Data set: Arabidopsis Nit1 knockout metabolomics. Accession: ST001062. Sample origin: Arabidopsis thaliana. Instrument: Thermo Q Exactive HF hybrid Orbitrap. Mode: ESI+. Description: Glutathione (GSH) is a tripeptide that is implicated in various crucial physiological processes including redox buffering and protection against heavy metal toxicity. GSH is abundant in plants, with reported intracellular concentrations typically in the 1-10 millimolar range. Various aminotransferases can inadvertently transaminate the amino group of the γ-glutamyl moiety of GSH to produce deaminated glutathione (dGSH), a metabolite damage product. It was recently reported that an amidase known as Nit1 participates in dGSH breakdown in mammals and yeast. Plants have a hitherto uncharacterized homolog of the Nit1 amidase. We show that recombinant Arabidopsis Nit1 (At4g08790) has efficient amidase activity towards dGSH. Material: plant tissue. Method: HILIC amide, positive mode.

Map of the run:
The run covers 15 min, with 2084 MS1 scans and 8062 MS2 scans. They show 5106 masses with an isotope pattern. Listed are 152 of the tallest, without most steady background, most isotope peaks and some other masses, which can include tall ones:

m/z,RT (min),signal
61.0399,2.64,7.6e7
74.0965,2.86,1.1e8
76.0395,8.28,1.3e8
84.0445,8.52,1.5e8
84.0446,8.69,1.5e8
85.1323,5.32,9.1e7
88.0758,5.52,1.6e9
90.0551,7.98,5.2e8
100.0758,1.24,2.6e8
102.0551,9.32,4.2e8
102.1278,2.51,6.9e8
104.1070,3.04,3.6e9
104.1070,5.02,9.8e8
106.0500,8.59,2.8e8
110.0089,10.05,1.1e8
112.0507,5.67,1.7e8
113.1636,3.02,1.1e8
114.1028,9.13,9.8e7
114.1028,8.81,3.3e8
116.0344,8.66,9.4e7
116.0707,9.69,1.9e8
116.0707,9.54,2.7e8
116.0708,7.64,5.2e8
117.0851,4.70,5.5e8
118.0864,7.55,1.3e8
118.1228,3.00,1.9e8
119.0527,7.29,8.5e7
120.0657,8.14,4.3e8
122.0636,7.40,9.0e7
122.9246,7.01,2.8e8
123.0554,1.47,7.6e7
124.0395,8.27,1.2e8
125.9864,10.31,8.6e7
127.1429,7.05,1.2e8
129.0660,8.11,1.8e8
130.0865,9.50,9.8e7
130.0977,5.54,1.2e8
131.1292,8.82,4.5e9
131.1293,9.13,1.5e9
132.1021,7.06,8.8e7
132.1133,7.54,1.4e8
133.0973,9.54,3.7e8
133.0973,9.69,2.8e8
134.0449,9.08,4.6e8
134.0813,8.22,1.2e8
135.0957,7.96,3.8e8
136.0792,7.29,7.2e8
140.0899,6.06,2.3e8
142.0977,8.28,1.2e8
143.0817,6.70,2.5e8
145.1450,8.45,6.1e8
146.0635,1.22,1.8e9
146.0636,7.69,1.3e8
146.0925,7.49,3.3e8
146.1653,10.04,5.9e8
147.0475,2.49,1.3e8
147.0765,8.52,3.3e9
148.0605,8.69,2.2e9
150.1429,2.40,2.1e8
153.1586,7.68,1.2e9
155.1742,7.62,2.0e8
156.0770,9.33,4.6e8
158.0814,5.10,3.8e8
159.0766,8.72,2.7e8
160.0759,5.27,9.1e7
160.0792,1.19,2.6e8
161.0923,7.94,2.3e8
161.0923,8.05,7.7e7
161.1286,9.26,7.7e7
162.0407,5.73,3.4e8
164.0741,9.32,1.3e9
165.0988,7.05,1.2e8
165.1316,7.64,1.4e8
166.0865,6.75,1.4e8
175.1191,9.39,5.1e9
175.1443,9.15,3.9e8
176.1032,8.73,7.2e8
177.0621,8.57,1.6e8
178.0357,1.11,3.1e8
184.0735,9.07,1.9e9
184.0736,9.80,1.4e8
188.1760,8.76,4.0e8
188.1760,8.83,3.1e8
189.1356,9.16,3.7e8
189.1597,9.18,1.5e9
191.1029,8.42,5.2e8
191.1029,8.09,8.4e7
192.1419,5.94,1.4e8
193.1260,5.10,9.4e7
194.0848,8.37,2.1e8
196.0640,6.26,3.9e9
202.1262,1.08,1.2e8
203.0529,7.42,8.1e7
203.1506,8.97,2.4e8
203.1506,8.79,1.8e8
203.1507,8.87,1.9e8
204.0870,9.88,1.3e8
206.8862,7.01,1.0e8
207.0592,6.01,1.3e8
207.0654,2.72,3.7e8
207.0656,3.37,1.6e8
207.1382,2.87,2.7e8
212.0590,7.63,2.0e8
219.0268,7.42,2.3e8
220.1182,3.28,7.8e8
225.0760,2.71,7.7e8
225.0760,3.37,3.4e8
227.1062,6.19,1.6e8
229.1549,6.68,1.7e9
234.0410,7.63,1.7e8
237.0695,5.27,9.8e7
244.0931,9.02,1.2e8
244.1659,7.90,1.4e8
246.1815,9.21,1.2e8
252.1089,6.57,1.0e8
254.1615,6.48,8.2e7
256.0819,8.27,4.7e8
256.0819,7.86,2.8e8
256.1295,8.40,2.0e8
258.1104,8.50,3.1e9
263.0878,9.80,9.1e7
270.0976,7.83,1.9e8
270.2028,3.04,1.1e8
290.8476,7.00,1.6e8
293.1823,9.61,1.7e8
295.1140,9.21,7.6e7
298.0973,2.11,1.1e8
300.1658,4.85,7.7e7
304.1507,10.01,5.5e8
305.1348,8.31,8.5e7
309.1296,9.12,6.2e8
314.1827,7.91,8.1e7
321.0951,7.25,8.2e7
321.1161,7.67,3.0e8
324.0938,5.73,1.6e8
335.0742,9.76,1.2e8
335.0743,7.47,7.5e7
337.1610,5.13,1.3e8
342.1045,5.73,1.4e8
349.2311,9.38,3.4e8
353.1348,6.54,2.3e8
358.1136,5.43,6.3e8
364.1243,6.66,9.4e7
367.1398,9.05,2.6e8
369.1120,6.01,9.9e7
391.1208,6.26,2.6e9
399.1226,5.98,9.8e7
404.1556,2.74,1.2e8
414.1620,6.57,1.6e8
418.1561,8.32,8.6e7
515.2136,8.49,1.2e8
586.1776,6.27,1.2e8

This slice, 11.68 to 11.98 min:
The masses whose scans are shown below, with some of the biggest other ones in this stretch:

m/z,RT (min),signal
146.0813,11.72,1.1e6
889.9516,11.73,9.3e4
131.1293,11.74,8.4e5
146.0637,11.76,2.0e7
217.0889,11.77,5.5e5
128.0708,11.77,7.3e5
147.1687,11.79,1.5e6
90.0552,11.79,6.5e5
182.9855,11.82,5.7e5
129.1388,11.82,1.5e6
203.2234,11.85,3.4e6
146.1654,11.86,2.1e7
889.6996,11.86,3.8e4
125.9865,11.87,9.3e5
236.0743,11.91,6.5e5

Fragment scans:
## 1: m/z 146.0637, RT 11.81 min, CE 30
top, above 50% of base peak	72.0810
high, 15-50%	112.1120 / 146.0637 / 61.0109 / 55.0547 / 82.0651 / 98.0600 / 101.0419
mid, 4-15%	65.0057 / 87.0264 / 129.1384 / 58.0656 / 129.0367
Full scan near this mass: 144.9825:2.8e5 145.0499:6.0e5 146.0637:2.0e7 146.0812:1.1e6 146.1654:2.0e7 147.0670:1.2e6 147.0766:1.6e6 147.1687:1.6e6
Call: Ion C6H12NOS+, likely [M+H]+ of C6H11NOS; structure open. Confidence 0.82. Likely class: Sulfoxides. The spectrum may be mixed.
Candidates for C6H11NOS [M+H]+, with the chance of each: 5-methylsulfinylpentyl nitrile, C[S+]([O-])CCCCC#N, p=0.54; not listed, p=0.46
Assigned peaks: m/z 55.0547 C4H7+; m/z 58.0656 C3H8N+; m/z 61.0109 C2H5S+; m/z 65.0057 CH5OS+; m/z 72.0810 C4H10N+; m/z 82.0651 C5H8N+; m/z 87.0264 C4H7S+; m/z 98.0600 C5H8NO+; m/z 101.0419 C5H9S+; m/z 129.0367 C6H9OS+; m/z 146.0637 precursor

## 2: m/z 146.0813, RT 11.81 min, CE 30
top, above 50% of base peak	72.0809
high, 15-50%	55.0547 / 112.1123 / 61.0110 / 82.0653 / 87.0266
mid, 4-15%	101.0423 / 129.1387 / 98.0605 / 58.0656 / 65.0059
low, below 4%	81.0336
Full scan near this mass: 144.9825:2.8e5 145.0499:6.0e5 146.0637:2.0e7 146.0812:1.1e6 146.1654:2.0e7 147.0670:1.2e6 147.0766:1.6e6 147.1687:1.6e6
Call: Ion C6H12NO3+, likely [M+H]+ of C6H11NO3; structure open. Confidence 0.88. The spectrum may be mixed.
Candidates for C6H11NO3 [M+H]+, with the chance of each: 2-formamido-3-methylbutanoic acid, CC(C)C(NC=O)C(=O)O, p=0.07; 3-amino-4-methyl-2-oxopentanoic acid, CC(C)C(N)C(=O)C(=O)O, p=0.05; N-Isobutyrylglycine, CC(C)C(=O)NCC(=O)O, p=0.04; not listed, p=0.84
Assigned peaks: m/z 55.0547 C4H7+; m/z 58.0656 C3H8N+; m/z 72.0809 C4H10N+; m/z 82.0653 C5H8N+; m/z 98.0605 C5H8NO+

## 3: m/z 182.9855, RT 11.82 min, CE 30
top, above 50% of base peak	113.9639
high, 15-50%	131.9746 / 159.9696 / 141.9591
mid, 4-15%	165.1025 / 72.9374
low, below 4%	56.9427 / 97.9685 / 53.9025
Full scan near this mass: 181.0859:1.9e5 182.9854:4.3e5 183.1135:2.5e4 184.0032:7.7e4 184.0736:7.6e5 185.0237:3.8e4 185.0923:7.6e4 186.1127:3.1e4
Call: Likely inorganic or metal-containing ion. Confidence 0.80.

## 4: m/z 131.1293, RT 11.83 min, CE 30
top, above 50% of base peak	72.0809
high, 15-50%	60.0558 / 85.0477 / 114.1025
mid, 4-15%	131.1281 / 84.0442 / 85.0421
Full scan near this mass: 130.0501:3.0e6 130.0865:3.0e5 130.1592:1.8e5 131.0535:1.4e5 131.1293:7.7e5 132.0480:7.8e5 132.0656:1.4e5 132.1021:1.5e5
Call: Tentatively Agmatine, N=C(N)NCCCCN (C5H14N4, [M+H]+). Confidence 0.69. Likely class: Organonitrogen compounds.
Candidates for C5H14N4 [M+H]+, with the chance of each: Agmatine, N=C(N)NCCCCN, p=0.69; not listed, p=0.31
Assigned peaks: m/z 72.0809 C4H10N+; m/z 114.1025 C5H12N3+; m/z 131.1281 precursor

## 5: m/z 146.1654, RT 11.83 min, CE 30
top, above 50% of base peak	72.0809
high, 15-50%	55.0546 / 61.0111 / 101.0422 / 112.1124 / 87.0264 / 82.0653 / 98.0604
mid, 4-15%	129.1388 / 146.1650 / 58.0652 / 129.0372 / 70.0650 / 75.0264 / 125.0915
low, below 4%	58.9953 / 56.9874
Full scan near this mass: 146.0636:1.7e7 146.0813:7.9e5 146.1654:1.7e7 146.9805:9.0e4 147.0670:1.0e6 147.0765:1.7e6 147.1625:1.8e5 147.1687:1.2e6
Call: Tentatively spermidine, NCCCCNCCCN (C7H19N3, [M+H]+). Confidence 0.62. Likely class: Organonitrogen compounds. The spectrum may be mixed.
Candidates for C7H19N3 [M+H]+, with the chance of each: spermidine, NCCCCNCCCN, p=0.62; not listed, p=0.38
Assigned peaks: m/z 55.0546 C4H7+; m/z 58.0652 C3H8N+; m/z 70.0650 C4H8N+; m/z 72.0809 C4H10N+; m/z 129.1388 C7H17N2+; m/z 146.1650 precursor

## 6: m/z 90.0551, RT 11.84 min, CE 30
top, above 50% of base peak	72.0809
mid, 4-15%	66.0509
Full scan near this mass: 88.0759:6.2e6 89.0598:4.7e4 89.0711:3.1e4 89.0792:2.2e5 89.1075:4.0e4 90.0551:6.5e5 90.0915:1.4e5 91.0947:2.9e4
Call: The ion is C3H8NO2+. A better scan would help confirm this. Some main peaks are unassigned, so the spectrum may be mixed.

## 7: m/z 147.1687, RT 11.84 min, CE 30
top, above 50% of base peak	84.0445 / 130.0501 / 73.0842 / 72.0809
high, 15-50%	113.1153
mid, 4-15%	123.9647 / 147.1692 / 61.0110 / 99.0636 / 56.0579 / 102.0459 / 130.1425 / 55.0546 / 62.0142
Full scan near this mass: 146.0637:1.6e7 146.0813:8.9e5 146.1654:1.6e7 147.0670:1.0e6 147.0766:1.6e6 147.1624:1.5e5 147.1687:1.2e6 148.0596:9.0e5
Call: The ion is C7H20N3+. What was isolated is the M+1 isotope of that ion. The spectrum may be mixed.

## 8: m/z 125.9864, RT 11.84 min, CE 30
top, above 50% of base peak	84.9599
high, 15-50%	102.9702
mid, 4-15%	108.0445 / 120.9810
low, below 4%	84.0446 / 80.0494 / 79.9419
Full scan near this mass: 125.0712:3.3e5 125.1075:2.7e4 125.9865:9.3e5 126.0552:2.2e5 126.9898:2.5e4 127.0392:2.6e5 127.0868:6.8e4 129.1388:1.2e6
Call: Probably not a sample metabolite as such: calcium adduct ion, CaC3H4NO2+. Confidence 0.65.

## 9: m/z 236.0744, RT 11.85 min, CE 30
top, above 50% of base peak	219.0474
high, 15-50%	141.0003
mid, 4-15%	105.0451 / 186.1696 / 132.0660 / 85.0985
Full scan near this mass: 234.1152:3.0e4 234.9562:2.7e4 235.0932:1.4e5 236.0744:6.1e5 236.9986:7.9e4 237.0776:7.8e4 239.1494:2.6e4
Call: Tentatively Diphenylsulfone, O=S(=O)(c1ccccc1)c1ccccc1 (C12H10O2S, [M+NH4]+). Confidence 0.52.
Candidates for C12H10O2S [M+NH4]+, with the chance of each: Diphenylsulfone, O=S(=O)(c1ccccc1)c1ccccc1, p=0.52; not listed, p=0.48
Assigned peaks: m/z 141.0003 C6H5O2S+; m/z 219.0474 C12H11O2S+

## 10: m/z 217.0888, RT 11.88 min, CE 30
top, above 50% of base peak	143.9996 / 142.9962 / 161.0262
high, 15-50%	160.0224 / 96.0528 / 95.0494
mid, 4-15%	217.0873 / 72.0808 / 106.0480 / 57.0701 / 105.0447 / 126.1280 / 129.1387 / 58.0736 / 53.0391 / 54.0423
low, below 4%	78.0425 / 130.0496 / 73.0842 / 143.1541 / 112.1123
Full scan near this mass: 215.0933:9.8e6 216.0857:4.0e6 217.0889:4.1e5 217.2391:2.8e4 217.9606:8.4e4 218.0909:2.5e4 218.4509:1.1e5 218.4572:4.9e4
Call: Probably not a sample metabolite as such: magnesium adduct ion, MgC4H16N3O4Na+. Confidence 0.55.

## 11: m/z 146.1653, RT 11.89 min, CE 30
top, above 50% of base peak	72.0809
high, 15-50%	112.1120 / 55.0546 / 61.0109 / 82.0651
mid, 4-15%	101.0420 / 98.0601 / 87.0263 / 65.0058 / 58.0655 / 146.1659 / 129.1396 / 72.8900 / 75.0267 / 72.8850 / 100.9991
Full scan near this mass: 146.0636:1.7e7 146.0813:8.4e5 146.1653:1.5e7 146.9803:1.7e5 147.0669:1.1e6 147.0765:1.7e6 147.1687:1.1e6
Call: Likely spermidine, NCCCCNCCCN (C7H19N3, [M+H]+). Confidence 0.79. Likely class: Organonitrogen compounds. A better scan would help confirm this. The spectrum may be mixed.
Candidates for C7H19N3 [M+H]+, with the chance of each: spermidine, NCCCCNCCCN, p=0.79; not listed, p=0.21
Assigned peaks: m/z 55.0546 C4H7+; m/z 58.0655 C3H8N+; m/z 72.0809 C4H10N+ from *CCCCN; m/z 129.1396 C7H17N2+; m/z 146.1659 precursor

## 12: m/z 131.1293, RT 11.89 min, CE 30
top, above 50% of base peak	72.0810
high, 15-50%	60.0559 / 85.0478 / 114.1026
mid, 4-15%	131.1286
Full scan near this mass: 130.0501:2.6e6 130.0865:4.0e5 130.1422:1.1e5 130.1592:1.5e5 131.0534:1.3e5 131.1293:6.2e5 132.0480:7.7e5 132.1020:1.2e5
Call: Tentatively Agmatine, N=C(N)NCCCCN (C5H14N4, [M+H]+). Confidence 0.69. Likely class: Organonitrogen compounds.
Candidates for C5H14N4 [M+H]+, with the chance of each: Agmatine, N=C(N)NCCCCN, p=0.69; not listed, p=0.31
Assigned peaks: m/z 72.0810 C4H10N+; m/z 114.1026 C5H12N3+; m/z 131.1286 precursor

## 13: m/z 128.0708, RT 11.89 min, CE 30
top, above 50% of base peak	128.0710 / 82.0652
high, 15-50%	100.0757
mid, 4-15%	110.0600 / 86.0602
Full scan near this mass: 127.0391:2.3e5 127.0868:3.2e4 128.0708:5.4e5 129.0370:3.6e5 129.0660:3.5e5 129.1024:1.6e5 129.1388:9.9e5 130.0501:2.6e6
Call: Ion C6H10NO2+, likely [M+H]+ of C6H9NO2; structure open. Confidence 0.76. Likely class: Carboxylic acids and derivatives.
Candidates, with the chance of each: CN1CC(O)CC1C(=O)O as [M+H-H2O]+, p=0.08; 3,5-dimethyl-2H-1,2-oxazole-3-carbaldehyde, CC1=CC(C)(C=O)NO1 as [M+H]+, p=0.04; not listed, p=0.88
Assigned peaks: m/z 82.0652 C5H8N+; m/z 86.0602 C4H8NO+; m/z 100.0757 C5H10NO+; m/z 110.0600 C6H8NO+; m/z 128.0710 precursor

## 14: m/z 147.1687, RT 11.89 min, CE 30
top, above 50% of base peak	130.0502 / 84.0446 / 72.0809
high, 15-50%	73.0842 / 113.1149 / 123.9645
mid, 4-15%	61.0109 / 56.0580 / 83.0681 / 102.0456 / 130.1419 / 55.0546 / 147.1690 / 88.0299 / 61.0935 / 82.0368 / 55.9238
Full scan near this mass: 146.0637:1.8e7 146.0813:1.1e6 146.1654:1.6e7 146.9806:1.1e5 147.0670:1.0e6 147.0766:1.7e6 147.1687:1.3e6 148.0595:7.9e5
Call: The ion is C7H20N3+. What was isolated is the M+1 isotope of that ion. The spectrum may be mixed.

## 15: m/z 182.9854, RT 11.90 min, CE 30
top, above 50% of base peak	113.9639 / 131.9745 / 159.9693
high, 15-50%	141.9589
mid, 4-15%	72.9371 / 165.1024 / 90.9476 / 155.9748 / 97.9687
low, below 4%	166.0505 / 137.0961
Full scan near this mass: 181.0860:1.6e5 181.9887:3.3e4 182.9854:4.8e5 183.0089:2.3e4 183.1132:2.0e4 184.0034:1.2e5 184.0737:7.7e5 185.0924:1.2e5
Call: Likely inorganic or metal-containing ion. Confidence 0.80.

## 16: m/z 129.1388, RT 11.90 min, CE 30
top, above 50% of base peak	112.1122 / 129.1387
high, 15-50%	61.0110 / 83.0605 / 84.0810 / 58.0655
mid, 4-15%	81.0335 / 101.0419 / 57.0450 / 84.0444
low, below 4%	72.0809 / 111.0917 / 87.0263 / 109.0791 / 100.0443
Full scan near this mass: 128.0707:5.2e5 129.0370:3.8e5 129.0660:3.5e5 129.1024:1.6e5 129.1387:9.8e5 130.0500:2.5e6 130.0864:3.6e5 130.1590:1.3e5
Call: Ion C7H17N2+, likely [M+H]+ of C7H16N2; structure open. A better scan would help confirm this. Confidence 0.90. The spectrum may be mixed.
Assigned peaks: m/z 57.0450 C2H5N2+; m/z 58.0655 C3H8N+; m/z 84.0810 C5H10N+; m/z 112.1122 C7H14N+; m/z 129.1387 precursor

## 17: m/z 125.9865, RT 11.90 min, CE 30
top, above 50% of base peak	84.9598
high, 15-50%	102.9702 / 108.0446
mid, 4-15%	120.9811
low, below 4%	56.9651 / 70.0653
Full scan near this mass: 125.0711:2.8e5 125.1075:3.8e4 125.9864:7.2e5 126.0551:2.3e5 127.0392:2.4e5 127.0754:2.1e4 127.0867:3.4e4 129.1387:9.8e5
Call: Probably not a sample metabolite as such: calcium adduct ion, CaC3H4NO2+. Confidence 0.65.

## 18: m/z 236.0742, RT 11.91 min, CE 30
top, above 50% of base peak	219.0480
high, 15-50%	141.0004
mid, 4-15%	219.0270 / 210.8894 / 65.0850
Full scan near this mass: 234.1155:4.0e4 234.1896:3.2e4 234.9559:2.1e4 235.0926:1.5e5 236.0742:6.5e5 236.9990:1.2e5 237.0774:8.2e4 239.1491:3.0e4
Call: Best ion formula, uncertain: C12H14NO2S+. Confidence 0.57.
Assigned peaks: m/z 141.0004 C6H5O2S+; m/z 219.0480 C12H11O2S+

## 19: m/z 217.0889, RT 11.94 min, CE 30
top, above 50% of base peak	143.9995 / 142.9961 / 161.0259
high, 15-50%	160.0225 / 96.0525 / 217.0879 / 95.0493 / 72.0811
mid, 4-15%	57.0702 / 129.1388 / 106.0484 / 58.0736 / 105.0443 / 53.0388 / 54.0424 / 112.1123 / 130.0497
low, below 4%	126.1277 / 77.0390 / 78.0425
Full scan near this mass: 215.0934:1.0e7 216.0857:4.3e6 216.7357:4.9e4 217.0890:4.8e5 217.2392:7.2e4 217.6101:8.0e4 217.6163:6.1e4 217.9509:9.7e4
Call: Probably not a sample metabolite as such: magnesium adduct ion, MgC4H16N3O4Na+. Confidence 0.55.

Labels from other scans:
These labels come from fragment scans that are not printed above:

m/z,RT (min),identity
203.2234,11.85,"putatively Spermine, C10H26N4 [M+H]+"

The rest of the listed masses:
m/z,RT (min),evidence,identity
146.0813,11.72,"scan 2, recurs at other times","probably C6H11NO3 [M+H]+ (the spectrum may be mixed) (perhaps background, or a peak's tail)"
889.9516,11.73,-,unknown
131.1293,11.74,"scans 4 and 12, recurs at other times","tentatively Agmatine, C5H14N4 [M+H]+ (perhaps background, or a peak's tail)"
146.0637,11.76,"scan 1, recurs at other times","probably C6H11NOS [M+H]+ (the spectrum may be mixed) (perhaps background, or a peak's tail)"
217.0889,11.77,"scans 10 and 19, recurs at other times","probably a magnesium adduct ion (perhaps background, or a peak's tail)"
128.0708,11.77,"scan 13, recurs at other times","probably C6H9NO2 [M+H]+ (perhaps background, or a peak's tail)"
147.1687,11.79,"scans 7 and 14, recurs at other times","perhaps an isotope peak of C7H20N3+ (perhaps background, or a peak's tail)"
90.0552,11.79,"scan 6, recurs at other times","probably C3H8NO2+ (the spectrum may be mixed) (perhaps background, or a peak's tail)"
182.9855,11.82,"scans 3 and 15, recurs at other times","probably an inorganic or metal-containing ion (perhaps background, or a peak's tail)"
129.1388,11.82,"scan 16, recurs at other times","probably C7H16N2 [M+H]+ (the spectrum may be mixed) (perhaps background, or a peak's tail)"
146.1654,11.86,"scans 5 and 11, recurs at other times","likely spermidine, C7H19N3 [M+H]+ (the spectrum may be mixed) (perhaps background, or a peak's tail)"
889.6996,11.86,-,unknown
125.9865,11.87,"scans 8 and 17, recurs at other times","probably a calcium adduct ion (perhaps background, or a peak's tail)"
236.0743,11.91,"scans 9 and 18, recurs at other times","tentatively Diphenylsulfone, C12H10O2S [M+NH4]+, usually a lab contaminant (perhaps background, or a peak's tail)"